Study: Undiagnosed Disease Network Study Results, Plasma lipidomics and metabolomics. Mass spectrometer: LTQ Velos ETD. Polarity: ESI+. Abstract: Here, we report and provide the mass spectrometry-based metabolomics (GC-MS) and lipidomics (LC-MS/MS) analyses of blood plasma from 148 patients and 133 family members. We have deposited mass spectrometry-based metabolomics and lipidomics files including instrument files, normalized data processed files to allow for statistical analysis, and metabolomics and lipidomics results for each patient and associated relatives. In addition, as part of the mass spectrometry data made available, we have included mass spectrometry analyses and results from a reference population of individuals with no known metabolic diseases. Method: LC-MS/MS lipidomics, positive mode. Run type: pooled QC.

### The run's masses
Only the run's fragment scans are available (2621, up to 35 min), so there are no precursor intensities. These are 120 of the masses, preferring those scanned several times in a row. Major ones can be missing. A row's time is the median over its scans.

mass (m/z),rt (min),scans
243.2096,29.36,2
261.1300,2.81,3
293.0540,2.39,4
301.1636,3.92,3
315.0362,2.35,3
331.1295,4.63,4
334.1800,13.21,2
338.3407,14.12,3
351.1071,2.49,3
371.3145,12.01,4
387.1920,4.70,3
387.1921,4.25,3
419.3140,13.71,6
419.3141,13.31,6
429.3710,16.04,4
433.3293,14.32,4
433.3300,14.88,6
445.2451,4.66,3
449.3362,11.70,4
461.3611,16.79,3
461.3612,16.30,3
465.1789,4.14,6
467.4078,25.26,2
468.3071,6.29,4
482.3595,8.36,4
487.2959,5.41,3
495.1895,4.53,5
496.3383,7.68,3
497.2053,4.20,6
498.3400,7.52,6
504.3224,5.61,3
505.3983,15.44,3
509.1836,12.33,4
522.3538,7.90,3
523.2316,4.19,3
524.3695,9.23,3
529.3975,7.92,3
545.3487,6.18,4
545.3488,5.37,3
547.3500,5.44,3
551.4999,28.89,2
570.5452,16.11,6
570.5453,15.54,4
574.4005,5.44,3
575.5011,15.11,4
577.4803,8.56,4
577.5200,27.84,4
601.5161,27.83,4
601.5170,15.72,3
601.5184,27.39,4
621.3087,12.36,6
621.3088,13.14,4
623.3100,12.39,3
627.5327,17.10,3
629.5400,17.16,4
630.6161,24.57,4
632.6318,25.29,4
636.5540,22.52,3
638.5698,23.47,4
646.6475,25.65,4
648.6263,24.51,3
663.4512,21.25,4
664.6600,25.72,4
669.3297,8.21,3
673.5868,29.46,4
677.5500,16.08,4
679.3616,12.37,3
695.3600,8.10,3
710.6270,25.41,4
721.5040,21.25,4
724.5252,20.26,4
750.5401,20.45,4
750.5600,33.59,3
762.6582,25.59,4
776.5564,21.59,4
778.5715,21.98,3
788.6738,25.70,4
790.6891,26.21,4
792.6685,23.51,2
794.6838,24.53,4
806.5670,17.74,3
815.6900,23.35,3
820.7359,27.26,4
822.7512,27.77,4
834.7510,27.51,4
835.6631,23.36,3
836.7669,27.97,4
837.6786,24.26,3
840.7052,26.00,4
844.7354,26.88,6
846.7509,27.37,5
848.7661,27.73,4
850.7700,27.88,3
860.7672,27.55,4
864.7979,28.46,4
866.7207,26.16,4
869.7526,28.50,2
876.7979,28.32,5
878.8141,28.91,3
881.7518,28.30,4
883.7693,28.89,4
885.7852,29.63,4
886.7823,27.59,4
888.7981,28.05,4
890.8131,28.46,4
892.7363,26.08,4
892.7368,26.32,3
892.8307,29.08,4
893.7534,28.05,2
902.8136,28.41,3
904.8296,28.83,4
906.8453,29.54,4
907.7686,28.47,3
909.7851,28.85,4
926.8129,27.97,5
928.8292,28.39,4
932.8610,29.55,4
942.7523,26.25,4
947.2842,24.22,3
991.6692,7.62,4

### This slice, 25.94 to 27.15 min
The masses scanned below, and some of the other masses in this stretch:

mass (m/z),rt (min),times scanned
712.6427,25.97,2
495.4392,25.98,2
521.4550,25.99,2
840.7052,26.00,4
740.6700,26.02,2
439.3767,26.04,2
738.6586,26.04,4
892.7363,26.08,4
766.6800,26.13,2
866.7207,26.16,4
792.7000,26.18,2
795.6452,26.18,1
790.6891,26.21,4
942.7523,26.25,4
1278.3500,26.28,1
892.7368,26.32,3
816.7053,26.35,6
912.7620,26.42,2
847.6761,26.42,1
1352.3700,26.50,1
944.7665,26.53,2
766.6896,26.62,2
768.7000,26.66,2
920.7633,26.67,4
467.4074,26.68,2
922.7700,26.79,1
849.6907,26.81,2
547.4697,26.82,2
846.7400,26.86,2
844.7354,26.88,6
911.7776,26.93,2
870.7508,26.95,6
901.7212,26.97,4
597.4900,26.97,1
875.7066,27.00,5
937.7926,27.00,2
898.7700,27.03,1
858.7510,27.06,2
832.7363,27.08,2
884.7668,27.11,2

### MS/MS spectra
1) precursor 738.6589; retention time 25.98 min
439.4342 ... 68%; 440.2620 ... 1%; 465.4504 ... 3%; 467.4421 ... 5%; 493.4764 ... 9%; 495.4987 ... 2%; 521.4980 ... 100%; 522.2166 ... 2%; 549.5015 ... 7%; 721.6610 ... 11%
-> Tentative composition C45H88NO6+. This scan alone may not settle the call.

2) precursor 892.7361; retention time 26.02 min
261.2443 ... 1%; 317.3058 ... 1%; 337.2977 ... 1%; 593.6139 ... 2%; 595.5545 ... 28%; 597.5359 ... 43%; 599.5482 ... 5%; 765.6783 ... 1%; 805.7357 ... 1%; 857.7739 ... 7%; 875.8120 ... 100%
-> Tentative composition C57H98NO6+. Much of the strong signal is not assigned to this ion.

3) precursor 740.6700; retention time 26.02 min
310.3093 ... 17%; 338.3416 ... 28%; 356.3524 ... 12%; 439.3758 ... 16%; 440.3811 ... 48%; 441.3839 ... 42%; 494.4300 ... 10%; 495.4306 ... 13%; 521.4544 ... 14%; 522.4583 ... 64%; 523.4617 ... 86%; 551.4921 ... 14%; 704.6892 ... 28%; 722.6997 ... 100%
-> No annotation.

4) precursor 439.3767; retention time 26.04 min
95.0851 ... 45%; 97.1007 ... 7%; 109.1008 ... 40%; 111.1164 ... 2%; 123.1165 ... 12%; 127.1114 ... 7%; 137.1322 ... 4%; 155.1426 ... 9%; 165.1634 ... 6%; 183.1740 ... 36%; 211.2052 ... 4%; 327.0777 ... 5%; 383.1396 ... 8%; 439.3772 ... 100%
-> Tentative composition C27H51O4+. Likely class: Glycerolipids.
Peak formulas, by exact mass:
95.0851 C7H11+
97.1007 C7H13+
109.1008 C8H13+
111.1164 C8H15+
123.1165 C9H15+
127.1114 C8H15O+
137.1322 C10H17+
155.1426 C10H19O+
165.1634 C12H21+
183.1740 C12H23O+
211.2052 C14H27O+
439.3772 C27H51O4+ (precursor)

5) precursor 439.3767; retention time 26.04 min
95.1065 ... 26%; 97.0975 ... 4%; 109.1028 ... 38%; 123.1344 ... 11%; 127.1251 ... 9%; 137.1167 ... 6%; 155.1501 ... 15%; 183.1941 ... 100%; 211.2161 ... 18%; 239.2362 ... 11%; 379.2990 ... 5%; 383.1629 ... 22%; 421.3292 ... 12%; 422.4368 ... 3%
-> Tentative composition C27H51O4+. This scan alone may not settle the call.

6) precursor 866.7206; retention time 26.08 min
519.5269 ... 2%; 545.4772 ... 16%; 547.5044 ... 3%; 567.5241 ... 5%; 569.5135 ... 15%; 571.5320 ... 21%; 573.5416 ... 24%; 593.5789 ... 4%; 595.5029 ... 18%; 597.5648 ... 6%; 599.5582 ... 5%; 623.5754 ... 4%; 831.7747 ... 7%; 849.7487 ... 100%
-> Tentative composition C55H96NO6+. Much of the strong signal is not assigned to this ion.

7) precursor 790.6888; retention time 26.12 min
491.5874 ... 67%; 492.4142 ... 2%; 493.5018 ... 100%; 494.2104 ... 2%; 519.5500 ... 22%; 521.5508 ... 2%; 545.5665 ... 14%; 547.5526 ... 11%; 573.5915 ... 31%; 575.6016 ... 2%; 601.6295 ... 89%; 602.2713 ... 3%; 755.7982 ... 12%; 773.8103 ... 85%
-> Composition C49H92NO6+; not identified further. This scan alone may not settle the call.

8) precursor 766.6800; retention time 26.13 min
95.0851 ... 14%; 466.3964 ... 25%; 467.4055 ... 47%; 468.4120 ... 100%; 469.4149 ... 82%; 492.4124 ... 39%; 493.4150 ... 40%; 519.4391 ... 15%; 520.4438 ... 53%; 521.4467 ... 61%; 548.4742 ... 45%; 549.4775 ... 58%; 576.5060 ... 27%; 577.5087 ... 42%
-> Composition C47H90NO6+; not identified further. The selected precursor is its M+2 isotope peak.

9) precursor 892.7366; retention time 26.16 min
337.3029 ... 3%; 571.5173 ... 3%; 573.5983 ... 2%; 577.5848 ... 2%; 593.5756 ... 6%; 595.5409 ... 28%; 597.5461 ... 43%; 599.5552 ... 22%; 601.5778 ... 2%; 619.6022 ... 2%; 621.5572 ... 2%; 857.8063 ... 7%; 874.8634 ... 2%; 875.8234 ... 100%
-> Tentative composition C57H98NO6+. Much of the strong signal is not assigned to this ion.

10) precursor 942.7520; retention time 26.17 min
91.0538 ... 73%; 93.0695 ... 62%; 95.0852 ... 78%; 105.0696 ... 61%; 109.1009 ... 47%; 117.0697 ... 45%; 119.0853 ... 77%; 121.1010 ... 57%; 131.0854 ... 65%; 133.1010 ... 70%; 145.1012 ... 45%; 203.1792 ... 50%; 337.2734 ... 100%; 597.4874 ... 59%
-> Level 3: TG 58:11 | C61H96O6 | [M+NH4]+. Sum composition; the individual chains are not resolved.
Peak formulas, by exact mass:
91.0538 C7H7+
93.0695 C7H9+
95.0852 C7H11+
105.0696 C8H9+
109.1009 C8H13+
117.0697 C9H9+
119.0853 C9H11+
121.1010 C9H13+
131.0854 C10H11+
133.1010 C10H13+
145.1012 C11H13+
203.1792 C15H23+
337.2734 C21H37O3+
597.4874 C39H65O4+

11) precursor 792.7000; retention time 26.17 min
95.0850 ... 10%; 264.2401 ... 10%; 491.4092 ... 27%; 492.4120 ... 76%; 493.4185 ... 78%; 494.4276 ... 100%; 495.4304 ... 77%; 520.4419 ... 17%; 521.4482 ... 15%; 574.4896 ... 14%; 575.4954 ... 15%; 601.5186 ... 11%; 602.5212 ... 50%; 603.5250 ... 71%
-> Small ions: 95.0850 C7H11+.

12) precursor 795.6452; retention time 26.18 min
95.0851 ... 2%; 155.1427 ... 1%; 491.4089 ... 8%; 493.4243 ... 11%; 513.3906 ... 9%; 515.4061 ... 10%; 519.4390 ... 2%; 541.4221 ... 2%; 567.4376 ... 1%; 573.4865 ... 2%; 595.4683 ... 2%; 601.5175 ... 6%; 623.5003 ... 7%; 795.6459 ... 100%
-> Tentative composition C49H88NaO6+.
Peak formulas, by exact mass:
95.0851 C7H11+
155.1427 C10H19O+
491.4089 C31H55O4+
493.4243 C31H57O4+
567.4376 C35H60NaO4+
573.4865 C37H65O4+
595.4683 C37H64NaO4+
623.5003 C39H68NaO4+ (loss of C10H20O2)
795.6459 C49H88NaO6+ (precursor)

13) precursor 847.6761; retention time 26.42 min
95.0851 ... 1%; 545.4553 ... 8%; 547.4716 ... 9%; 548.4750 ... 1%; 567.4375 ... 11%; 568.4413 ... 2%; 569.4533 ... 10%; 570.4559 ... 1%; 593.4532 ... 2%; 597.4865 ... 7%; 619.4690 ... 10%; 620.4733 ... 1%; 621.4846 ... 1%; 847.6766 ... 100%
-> Ion C53H92NaO6+, likely [M+Na]+ of C53H92O6; structure open. Likely class: Glycerolipids.
Peak formulas, by exact mass:
95.0851 C7H11+
545.4553 C35H61O4+
547.4716 C35H63O4+
597.4865 C39H65O4+
619.4690 C39H64NaO4+
847.6766 C53H92NaO6+ (precursor)

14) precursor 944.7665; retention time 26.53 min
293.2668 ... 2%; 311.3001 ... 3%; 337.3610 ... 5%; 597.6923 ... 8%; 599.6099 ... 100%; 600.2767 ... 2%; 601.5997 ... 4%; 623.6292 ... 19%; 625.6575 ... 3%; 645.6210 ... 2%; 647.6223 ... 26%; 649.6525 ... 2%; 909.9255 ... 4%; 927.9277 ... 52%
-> Tentative composition C61H102NO6+.
Peak formulas, by exact mass:
599.6099 C42H79O+

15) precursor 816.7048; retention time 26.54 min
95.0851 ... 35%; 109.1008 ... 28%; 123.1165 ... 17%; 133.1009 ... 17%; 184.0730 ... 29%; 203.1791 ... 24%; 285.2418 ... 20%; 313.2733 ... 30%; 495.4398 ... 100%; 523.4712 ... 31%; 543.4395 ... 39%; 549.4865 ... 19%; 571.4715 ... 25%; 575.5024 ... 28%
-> triacylglycerol; TG 48:4; C51H90O6; [M+NH4]+. Sum composition; the individual chains are not resolved.
Peak formulas, by exact mass:
95.0851 C7H11+
109.1008 C8H13+
123.1165 C9H15+
133.1009 C10H13+
203.1791 C15H23+
285.2418 C17H33O3+
313.2733 C19H37O3+
495.4398 C31H59O4+
523.4712 C33H63O4+
543.4395 C35H59O4+
549.4865 C35H65O4+
571.4715 C37H63O4+
575.5024 C37H67O4+

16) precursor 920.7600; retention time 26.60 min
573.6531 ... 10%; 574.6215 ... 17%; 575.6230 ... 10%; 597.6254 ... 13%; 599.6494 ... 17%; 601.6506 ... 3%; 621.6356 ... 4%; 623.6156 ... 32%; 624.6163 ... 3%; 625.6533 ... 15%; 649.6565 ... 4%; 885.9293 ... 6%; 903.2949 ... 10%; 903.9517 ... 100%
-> Tentative composition C59H100NO6+. The selected precursor is its M+2 isotope peak.

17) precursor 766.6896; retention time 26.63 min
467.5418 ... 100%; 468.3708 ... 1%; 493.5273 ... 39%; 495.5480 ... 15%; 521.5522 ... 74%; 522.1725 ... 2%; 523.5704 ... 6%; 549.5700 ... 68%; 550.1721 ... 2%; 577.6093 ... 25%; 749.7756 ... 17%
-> Composition C47H92NO6+; not identified further. This scan alone may not settle the call.

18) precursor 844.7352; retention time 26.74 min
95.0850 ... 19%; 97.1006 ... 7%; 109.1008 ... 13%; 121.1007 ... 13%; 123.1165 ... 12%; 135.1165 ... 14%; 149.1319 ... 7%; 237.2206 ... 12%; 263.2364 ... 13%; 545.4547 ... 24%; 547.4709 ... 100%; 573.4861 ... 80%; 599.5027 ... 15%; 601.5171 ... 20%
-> Lipid: TG 50:4 (C53H94O6, [M+NH4]+).
Peak formulas, by exact mass:
95.0850 C7H11+
97.1006 C7H13+
109.1008 C8H13+
121.1007 C9H13+
123.1165 C9H15+
135.1165 C10H15+
149.1319 C11H17+
237.2206 C16H29O+
263.2364 C18H31O+
545.4547 C35H61O4+
547.4709 C35H63O4+
573.4861 C37H65O4+
599.5027 C39H67O4+
601.5171 C39H69O4+

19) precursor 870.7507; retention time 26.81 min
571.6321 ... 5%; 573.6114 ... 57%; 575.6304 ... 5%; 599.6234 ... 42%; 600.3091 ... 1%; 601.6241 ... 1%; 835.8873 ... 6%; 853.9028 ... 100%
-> Composition C55H100NO6+; not identified further. This scan alone may not settle the call. Much of the strong signal is not assigned to this ion.

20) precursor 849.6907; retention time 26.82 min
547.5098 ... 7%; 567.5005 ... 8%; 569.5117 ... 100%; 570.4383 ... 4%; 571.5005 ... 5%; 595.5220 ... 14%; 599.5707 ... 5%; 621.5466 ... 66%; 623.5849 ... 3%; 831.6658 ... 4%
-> Comes out with scan 18, and together they fit one molecule, C53H94O6, as [M+NH4]+ there and [M+Na]+ here. That would make the ion C53H94NaO6+.
Peak formulas, by exact mass:
569.5117 C35H69O5+
599.5707 C39H76NaO2+

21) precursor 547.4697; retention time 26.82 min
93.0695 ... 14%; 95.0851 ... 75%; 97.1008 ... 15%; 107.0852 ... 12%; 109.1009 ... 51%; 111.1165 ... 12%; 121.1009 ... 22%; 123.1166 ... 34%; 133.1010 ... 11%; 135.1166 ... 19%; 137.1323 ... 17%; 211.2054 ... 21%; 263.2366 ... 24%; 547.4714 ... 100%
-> Composition C35H63O4+; not identified further. Likely class: Glycerolipids.
Peak formulas, by exact mass:
93.0695 C7H9+
95.0851 C7H11+
97.1008 C7H13+
107.0852 C8H11+
109.1009 C8H13+
111.1165 C8H15+
121.1009 C9H13+
123.1166 C9H15+
133.1010 C10H13+
135.1166 C10H15+
137.1323 C10H17+
211.2054 C14H27O+
263.2366 C18H31O+
547.4714 C35H63O4+ (precursor)

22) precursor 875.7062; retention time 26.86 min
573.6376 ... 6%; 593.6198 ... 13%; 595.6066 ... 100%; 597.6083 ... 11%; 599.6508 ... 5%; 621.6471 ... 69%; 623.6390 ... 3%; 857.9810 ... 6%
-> Composition C55H96NaO6+; not identified further. This scan alone may not settle the call.

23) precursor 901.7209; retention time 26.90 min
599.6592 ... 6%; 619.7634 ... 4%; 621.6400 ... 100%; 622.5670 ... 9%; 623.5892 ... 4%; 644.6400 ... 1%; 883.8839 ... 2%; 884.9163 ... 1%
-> Composition C57H98NaO6+; not identified further. This ion alone may not settle the call.

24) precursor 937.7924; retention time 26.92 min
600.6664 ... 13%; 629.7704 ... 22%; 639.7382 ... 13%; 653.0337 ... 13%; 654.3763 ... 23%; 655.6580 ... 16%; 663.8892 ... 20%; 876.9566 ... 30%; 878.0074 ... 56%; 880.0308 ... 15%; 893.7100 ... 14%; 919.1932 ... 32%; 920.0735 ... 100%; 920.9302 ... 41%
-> Tentative composition C59H105N2O6+. This ion alone may not settle the call.

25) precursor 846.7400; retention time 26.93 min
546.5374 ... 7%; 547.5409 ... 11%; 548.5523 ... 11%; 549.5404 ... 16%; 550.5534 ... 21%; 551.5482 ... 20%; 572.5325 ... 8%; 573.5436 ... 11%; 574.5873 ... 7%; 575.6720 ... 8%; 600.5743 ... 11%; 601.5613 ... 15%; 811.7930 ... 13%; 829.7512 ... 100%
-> Tentative composition C53H98NO6+. The selected precursor is its M+2 isotope peak.

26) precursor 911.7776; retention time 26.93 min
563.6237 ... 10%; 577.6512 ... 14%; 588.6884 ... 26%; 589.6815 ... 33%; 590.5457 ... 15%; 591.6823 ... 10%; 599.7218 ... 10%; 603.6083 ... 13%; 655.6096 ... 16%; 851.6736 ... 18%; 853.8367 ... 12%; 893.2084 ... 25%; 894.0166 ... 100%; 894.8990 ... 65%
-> Composition C57H103N2O6+; not identified further. This ion alone may not settle the call.

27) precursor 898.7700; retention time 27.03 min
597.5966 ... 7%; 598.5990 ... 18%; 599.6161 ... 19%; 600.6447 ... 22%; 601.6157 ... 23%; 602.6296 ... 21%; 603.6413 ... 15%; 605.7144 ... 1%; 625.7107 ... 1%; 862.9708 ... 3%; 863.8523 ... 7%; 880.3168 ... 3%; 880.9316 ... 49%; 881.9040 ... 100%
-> Tentative composition C57H102NO6+. The selected precursor is its M+2 isotope peak.

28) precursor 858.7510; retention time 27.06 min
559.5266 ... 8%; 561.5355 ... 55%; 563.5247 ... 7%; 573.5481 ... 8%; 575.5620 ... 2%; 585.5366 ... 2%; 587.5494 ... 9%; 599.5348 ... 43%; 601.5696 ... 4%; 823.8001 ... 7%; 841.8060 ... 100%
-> Tentative composition C54H100NO6+. This scan alone may not settle the call. Much of the strong signal is not assigned to this ion.

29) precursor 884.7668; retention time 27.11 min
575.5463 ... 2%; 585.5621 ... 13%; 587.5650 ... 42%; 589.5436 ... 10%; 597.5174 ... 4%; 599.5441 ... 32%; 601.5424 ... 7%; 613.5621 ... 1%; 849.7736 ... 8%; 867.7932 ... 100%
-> Tentative composition C56H102NO6+. Much of the strong signal is not assigned to this ion.

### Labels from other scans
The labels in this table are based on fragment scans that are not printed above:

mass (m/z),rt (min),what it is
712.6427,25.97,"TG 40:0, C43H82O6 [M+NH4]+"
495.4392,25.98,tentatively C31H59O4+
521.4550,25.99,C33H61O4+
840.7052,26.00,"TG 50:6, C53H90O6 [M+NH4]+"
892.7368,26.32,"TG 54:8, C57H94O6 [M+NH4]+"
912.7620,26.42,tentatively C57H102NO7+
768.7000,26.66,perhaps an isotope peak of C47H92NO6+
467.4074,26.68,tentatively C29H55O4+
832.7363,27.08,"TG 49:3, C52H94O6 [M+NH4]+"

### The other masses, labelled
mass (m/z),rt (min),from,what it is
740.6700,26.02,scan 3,not assigned
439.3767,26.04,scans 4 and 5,tentatively C27H51O4+
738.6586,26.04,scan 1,tentatively C45H88NO6+
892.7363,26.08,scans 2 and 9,tentatively C57H98NO6+ (the spectrum may be mixed)
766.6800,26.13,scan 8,perhaps an isotope peak of C47H90NO6+
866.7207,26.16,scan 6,tentatively C55H96NO6+ (the spectrum may be mixed)
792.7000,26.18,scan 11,not assigned
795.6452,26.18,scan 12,tentatively C49H88NaO6+
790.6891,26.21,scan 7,probably C49H92NO6+
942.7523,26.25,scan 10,"TG 58:11, C61H96O6 [M+NH4]+"
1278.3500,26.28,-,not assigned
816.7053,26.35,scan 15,"TG 48:4, C51H90O6 [M+NH4]+"
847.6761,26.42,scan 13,probably C53H92O6 [M+Na]+
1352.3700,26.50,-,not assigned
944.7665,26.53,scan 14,tentatively C61H102NO6+
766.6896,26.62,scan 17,probably C47H92NO6+
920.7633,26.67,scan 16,perhaps an isotope peak of C59H100NO6+
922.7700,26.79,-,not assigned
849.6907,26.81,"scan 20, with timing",probably [M+Na]+ of the molecule that gives 844.7354 (TG 50:4)
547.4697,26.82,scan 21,C35H63O4+
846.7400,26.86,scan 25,perhaps an isotope peak of C53H98NO6+
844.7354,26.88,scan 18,"TG 50:4, C53H94O6 [M+NH4]+"
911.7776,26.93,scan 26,probably C57H103N2O6+
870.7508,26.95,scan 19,probably C55H100NO6+ (the spectrum may be mixed)
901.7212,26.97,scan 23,probably C57H98NaO6+
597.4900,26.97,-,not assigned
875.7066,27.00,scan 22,probably C55H96NaO6+
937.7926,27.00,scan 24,tentatively C59H105N2O6+
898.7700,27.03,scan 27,perhaps an isotope peak of C57H102NO6+
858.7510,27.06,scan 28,tentatively C54H100NO6+ (the spectrum may be mixed)
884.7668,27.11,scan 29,tentatively C56H102NO6+ (the spectrum may be mixed)

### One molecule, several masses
- At 26.88 min, 2 masses probably come from one molecule, TG 50:4 (C53H94O6): 844.7354 [M+NH4]+ and 849.6907 [M+Na]+.